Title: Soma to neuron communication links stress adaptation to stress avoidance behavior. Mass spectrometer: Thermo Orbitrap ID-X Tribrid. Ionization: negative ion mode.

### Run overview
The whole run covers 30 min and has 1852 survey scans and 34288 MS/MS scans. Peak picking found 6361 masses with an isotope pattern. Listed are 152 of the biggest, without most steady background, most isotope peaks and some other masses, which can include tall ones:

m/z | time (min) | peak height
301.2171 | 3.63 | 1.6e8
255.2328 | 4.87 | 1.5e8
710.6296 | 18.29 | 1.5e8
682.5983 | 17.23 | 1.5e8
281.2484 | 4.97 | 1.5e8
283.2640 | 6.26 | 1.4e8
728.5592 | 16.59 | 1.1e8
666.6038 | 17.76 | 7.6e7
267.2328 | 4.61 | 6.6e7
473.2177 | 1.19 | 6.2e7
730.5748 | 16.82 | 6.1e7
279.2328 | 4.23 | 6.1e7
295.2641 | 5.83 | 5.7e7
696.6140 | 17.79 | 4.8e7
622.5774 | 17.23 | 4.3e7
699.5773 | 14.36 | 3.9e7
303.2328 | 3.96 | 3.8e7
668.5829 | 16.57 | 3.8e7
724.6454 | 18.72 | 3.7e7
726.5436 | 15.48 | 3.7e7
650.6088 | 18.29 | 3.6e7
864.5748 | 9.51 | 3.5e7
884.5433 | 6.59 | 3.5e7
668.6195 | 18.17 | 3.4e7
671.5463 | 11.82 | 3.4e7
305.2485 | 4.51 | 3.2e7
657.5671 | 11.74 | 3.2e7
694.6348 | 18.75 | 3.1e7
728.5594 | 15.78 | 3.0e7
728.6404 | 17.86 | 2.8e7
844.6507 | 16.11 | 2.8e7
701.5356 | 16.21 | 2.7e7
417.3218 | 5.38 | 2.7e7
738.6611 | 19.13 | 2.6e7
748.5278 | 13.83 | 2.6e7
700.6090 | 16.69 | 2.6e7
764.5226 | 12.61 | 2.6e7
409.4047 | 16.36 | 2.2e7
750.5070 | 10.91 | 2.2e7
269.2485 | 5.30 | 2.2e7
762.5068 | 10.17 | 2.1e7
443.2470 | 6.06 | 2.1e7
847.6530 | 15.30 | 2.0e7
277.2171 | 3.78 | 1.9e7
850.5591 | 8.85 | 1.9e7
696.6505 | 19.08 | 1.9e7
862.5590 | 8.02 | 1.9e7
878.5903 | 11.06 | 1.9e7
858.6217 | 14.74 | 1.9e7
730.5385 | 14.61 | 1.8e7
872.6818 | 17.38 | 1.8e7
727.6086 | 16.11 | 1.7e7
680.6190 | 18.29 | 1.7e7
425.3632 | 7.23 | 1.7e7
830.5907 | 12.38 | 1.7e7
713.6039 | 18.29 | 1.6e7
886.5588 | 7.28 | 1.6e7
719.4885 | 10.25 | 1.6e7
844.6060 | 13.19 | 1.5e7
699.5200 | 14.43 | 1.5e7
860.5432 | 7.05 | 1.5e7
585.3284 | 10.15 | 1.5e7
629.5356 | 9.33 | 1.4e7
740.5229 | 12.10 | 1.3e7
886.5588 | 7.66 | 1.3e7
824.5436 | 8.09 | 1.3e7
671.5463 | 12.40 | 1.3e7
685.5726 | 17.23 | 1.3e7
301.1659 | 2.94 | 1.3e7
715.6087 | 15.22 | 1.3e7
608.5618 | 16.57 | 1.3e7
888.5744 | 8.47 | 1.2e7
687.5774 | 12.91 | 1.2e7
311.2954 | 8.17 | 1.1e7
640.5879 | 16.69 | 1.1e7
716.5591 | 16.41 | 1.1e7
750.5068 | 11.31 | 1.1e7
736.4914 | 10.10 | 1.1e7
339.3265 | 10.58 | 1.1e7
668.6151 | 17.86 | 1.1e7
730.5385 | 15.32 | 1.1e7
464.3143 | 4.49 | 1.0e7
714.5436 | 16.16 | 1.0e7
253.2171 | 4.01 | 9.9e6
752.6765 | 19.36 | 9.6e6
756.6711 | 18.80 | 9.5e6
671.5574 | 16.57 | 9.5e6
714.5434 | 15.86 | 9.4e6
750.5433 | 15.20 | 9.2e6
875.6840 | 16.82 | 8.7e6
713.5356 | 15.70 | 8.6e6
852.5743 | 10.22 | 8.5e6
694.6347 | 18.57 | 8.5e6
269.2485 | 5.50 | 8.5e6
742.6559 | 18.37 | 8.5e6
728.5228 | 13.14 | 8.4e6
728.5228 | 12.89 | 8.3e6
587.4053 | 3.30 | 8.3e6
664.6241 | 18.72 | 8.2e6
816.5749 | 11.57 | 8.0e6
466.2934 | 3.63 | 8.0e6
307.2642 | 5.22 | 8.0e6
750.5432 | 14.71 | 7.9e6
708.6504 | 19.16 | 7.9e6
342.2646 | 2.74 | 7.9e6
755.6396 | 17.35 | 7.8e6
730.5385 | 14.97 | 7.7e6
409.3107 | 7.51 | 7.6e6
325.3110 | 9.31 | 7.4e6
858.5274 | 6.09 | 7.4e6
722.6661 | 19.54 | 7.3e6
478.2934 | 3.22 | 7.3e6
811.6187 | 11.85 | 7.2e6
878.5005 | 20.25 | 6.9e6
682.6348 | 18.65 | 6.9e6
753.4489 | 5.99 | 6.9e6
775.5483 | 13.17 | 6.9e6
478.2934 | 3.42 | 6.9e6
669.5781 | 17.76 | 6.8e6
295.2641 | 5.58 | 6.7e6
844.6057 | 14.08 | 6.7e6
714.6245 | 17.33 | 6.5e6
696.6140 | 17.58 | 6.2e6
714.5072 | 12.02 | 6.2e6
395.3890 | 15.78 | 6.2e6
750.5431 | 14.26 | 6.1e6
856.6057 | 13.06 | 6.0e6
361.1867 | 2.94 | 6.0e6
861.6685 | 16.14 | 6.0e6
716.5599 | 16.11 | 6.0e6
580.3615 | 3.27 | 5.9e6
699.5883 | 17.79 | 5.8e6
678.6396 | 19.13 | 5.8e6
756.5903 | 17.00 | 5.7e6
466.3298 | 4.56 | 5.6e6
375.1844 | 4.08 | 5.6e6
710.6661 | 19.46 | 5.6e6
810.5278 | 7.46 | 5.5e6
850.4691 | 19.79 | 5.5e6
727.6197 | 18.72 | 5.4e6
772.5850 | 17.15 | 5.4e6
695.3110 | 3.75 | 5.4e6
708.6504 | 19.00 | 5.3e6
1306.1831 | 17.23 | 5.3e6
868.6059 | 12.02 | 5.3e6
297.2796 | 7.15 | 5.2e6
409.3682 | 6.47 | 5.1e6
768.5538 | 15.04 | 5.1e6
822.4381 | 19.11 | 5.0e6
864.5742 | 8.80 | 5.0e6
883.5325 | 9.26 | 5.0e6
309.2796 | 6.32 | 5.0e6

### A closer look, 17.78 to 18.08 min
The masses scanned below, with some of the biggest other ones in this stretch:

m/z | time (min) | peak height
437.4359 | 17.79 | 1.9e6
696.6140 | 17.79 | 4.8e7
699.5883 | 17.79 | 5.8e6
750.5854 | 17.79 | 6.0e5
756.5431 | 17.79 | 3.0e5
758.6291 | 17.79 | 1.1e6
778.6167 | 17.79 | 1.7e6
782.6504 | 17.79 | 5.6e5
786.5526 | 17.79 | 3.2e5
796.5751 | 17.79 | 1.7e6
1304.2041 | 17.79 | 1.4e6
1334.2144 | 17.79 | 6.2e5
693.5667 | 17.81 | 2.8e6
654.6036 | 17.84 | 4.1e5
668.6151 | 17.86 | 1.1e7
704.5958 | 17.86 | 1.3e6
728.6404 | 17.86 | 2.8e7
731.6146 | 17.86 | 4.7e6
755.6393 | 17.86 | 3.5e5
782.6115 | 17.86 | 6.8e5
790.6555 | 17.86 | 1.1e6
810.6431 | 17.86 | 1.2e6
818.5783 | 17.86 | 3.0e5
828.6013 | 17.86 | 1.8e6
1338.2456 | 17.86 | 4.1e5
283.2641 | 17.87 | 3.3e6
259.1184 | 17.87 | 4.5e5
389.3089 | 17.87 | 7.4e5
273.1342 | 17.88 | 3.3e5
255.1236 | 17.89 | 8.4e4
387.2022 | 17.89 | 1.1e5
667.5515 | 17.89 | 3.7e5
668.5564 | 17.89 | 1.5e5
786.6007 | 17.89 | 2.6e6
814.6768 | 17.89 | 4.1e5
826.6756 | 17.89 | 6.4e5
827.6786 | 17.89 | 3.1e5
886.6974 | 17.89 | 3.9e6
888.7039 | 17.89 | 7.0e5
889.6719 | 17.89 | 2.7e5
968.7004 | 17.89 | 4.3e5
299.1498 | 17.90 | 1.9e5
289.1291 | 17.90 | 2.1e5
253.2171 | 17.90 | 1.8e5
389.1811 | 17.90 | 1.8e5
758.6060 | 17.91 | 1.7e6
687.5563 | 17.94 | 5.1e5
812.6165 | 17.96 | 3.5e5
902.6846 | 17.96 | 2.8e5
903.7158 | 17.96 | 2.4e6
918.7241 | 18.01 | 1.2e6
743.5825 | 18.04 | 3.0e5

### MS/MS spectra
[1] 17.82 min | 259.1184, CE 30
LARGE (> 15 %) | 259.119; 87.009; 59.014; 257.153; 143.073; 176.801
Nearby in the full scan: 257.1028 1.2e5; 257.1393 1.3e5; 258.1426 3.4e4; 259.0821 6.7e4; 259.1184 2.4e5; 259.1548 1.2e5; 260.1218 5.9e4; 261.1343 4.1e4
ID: Assigned product ions: 87.009 C3H3O3-, 59.014 C2H3O2-. Ion formula C12H19O6-; adduct and structure open. (p = 0.91).
Ranked candidates for C12H20O6 [M-H]-: 8-[(2S,4S)-2,4-dihydroxy-3-oxooxolan-2-yl]octanoic acid, O=C(O)CCCCCCCC1(O)OCC(O)C1=O, p=0.07; CC(=O)OCCCC(O)CC1CC(O)CC(=O)O1, p=0.06; not listed, p=0.87

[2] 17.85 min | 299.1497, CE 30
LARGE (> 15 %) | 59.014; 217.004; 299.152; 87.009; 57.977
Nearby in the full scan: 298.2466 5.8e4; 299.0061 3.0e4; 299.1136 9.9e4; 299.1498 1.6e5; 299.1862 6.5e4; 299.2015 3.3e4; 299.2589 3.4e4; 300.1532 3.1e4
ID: Ion formula C15H23O6-; adduct and structure open. Another ion of the same compound would help confirm this. (p = 0.92)

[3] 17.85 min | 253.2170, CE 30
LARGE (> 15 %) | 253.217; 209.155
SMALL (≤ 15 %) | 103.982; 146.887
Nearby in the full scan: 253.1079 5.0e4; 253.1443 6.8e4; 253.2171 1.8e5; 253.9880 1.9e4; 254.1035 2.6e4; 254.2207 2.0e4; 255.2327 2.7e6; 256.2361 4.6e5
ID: Likely formula C16H30O2 ([M-H]-, ion C16H29O2-). (p = 0.73)

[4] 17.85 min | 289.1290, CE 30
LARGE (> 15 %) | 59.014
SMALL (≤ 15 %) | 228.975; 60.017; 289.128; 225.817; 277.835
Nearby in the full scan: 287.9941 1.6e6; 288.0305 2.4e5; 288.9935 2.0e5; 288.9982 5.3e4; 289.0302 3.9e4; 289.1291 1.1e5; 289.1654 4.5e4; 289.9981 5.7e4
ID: Best ion formula, uncertain: C13H21O7-. (p = 0.52) The spectrum may be mixed.

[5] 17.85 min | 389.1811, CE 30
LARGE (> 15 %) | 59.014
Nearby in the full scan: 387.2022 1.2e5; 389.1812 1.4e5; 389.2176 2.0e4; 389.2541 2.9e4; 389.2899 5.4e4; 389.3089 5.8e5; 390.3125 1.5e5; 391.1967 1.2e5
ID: Best ion formula, uncertain: C18H29O9-. (p = 0.66) The spectrum may be mixed.

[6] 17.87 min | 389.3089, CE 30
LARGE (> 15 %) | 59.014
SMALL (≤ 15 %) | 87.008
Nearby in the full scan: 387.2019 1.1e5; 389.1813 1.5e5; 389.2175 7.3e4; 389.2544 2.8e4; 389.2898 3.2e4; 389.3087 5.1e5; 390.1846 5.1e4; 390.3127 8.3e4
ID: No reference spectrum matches. Candidate ion formulas, none certain: C22H45O3S- 0.42.

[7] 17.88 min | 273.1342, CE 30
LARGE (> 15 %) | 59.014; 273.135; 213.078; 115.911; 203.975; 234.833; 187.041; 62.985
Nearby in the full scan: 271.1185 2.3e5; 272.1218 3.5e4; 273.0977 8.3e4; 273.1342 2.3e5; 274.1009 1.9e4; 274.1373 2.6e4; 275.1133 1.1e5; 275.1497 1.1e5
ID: Ion formula C13H21O6-; adduct and structure open. A better scan would help confirm this. (p = 0.97)

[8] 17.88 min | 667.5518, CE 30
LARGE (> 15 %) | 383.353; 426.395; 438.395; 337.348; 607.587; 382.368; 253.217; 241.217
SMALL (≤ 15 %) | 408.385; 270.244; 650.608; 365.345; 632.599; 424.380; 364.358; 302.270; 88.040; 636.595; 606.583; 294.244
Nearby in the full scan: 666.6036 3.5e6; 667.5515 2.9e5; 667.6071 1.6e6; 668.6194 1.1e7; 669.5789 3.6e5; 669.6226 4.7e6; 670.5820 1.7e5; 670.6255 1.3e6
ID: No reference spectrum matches. Candidate ion formulas, none certain: C41H71N4O3- 0.23. The spectrum may be mixed.

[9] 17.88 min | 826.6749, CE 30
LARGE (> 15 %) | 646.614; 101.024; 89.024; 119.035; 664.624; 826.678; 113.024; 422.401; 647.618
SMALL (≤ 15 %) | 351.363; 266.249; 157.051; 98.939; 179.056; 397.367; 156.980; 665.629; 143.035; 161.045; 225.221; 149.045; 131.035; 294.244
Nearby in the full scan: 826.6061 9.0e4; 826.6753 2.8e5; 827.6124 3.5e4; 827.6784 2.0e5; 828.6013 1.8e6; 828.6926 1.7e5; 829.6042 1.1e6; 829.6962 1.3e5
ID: Fragments: 646.614 C42H80NO3-, 119.035 C4H7O4-, 101.024 C4H5O3-, 89.024 C3H5O3-. Likely formula C48H93NO9 ([M-H]-, ion C48H92NO9-). (p = 0.98)

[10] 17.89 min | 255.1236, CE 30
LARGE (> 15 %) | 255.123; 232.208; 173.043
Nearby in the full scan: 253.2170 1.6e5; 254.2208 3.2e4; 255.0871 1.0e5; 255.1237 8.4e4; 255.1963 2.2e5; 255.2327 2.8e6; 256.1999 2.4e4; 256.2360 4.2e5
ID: Ion formula C13H19O5-; adduct and structure open. A better scan would help confirm this. The spectrum may be mixed.

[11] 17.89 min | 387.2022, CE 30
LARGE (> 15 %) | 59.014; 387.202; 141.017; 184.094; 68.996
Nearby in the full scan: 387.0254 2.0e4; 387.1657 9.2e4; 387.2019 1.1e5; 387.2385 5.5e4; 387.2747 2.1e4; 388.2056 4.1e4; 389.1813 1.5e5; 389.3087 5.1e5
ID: Best ion formula, uncertain: C19H31O8-. A better scan would help confirm this. (p = 0.79) The spectrum may be mixed.

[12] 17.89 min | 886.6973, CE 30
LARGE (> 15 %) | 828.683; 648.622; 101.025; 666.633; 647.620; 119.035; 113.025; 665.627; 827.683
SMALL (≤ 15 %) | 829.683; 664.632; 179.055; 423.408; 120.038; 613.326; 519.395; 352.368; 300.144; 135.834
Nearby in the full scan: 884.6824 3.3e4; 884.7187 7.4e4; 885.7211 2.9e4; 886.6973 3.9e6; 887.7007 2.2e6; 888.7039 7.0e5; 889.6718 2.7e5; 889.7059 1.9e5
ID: Best ion formula, uncertain: C50H96NO11-.

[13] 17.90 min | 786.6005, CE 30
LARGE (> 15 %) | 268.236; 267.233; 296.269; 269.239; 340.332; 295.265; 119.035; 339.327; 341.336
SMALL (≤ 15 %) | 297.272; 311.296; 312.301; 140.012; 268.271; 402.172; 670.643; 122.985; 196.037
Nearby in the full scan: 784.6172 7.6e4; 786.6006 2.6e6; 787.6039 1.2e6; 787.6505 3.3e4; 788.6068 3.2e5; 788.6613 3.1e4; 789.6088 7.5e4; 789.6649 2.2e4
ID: [M-H]- of PE 39:1, C44H86NO8P (rule-based lipid annotation). Sum composition; the individual chains are not resolved.

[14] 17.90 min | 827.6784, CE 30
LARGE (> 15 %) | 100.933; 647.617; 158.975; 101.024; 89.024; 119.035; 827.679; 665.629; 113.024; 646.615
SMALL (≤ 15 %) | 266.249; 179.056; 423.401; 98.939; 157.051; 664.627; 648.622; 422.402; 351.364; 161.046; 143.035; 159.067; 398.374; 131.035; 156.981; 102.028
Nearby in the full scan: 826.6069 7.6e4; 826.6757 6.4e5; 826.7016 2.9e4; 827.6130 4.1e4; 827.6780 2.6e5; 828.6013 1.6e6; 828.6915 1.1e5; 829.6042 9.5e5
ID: Best ion formula, uncertain: C48H92NO9-. The selected precursor is its M+1 isotope peak.

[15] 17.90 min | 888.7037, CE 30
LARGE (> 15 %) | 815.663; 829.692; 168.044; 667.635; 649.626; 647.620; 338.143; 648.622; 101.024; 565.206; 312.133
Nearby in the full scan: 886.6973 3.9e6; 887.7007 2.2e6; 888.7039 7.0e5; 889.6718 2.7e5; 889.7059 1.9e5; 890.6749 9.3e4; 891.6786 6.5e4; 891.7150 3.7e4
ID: Best ion formula, uncertain: C50H96NO11-. The selected precursor is its M+2 isotope peak.

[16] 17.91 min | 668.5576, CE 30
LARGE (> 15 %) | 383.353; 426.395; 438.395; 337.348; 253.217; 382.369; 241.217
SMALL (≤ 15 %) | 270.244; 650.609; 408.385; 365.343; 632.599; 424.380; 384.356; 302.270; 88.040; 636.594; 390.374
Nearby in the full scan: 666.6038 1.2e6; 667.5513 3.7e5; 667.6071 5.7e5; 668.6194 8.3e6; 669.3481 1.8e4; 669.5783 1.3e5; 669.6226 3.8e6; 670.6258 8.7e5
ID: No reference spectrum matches. Candidate ion formulas, none certain: C38H74N3O6- 0.42. The spectrum may be mixed.

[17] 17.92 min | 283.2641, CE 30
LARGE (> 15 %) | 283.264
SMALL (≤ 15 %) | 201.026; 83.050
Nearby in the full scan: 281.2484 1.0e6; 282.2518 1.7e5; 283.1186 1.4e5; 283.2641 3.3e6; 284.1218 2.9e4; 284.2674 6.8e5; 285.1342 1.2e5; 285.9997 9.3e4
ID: Best ion formula, uncertain: C18H35O2-. A better scan would help confirm this.

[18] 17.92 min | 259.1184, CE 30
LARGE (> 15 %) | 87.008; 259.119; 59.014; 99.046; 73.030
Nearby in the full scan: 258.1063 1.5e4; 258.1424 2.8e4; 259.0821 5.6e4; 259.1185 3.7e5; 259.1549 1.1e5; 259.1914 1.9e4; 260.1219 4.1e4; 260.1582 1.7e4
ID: Peaks explained: 99.046 C5H7O2-, 87.008 C3H3O3-, 59.014 C2H3O2-. Ion formula C12H19O6-; adduct and structure open. (p = 0.99)

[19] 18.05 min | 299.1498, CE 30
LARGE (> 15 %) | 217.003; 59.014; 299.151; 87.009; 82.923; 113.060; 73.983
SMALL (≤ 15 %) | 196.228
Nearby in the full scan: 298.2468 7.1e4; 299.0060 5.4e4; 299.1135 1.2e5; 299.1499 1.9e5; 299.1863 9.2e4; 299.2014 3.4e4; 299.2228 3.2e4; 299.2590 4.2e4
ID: Ion formula C15H23O6-; adduct and structure open. Another ion of the same compound would help confirm this. The spectrum may be mixed.

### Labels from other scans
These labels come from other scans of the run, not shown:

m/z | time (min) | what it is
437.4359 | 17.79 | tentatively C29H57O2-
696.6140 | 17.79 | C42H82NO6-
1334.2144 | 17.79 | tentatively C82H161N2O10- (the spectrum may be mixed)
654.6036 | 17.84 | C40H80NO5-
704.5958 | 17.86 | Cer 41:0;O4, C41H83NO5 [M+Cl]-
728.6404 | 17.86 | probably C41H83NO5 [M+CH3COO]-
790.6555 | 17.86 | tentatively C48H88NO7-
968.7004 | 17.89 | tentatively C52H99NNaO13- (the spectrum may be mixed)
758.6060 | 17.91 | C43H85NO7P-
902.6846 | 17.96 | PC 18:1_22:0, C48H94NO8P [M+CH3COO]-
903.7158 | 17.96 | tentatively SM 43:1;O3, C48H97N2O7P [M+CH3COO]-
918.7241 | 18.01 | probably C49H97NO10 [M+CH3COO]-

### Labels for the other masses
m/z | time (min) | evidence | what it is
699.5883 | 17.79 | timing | probably [M+NO3]- of the molecule that gives 696.6140 (C40H79NO4)
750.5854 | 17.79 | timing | probably [M+CF3COO]- of the molecule that gives 696.6140 (C40H79NO4)
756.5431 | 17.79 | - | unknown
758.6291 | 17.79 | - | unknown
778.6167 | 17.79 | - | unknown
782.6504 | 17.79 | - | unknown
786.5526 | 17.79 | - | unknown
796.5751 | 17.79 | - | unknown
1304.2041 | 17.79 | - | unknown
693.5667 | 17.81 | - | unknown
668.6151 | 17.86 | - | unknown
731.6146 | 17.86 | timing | probably [M+NO3]- of the molecule that gives 704.5958 (Cer 41:0;O4)
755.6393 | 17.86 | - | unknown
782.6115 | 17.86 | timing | probably [M+CF3COO]- of the molecule that gives 704.5958 (Cer 41:0;O4)
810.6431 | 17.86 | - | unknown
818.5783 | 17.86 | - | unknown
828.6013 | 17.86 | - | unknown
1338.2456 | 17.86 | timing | probably [2M-H]- of the molecule that gives 704.5958 (Cer 41:0;O4)
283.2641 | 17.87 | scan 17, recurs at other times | tentatively C18H35O2- (perhaps background, or a peak's tail)
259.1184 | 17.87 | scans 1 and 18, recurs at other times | C12H19O6- (perhaps background, or a peak's tail)
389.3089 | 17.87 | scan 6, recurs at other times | unknown (perhaps background, or a peak's tail)
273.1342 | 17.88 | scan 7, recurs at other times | probably C13H21O6- (perhaps background, or a peak's tail)
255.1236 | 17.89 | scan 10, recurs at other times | probably C13H19O5- (the spectrum may be mixed) (perhaps background, or a peak's tail)
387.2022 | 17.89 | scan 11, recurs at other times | tentatively C19H31O8- (the spectrum may be mixed) (perhaps background, or a peak's tail)
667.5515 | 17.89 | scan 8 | unknown
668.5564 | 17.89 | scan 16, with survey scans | probably an isotope peak of 667.5515
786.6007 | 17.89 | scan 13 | PE 39:1, C44H86NO8P [M-H]-
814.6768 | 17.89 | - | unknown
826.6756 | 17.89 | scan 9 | probably C48H93NO9 [M-H]-
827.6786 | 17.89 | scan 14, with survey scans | probably an isotope peak of 826.6756
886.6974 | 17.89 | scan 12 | tentatively C50H96NO11-
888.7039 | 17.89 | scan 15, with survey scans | probably an isotope peak of 886.6974
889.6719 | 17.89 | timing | probably [M+NO3]- of the molecule that gives 826.6756 (C48H93NO9)
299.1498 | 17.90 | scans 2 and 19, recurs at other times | probably C15H23O6- (perhaps background, or a peak's tail)
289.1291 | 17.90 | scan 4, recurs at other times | tentatively C13H21O7- (the spectrum may be mixed) (perhaps background, or a peak's tail)
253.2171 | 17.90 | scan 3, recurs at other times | probably C16H30O2 [M-H]- (perhaps background, or a peak's tail)
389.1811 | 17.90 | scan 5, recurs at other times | tentatively C18H29O9- (the spectrum may be mixed) (perhaps background, or a peak's tail)
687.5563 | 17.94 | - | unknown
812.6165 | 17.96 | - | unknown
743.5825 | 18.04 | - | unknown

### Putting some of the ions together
- At 17.79 min, 3 masses probably come from one molecule, C40H79NO4: 696.6140 [M+CH3COO]-, 699.5883 [M+NO3]- and 750.5854 [M+CF3COO]-.
- At 17.86 min, 4 masses probably come from one molecule, Cer 41:0;O4 (C41H83NO5): 704.5958 [M+Cl]-, 731.6146 [M+NO3]-, 782.6115 [M+CF3COO]- and 1338.2456 [2M-H]-.
- At 17.89 min, 2 masses probably come from one molecule, C48H93NO9: 826.6756 [M-H]- and 889.6719 [M+NO3]-.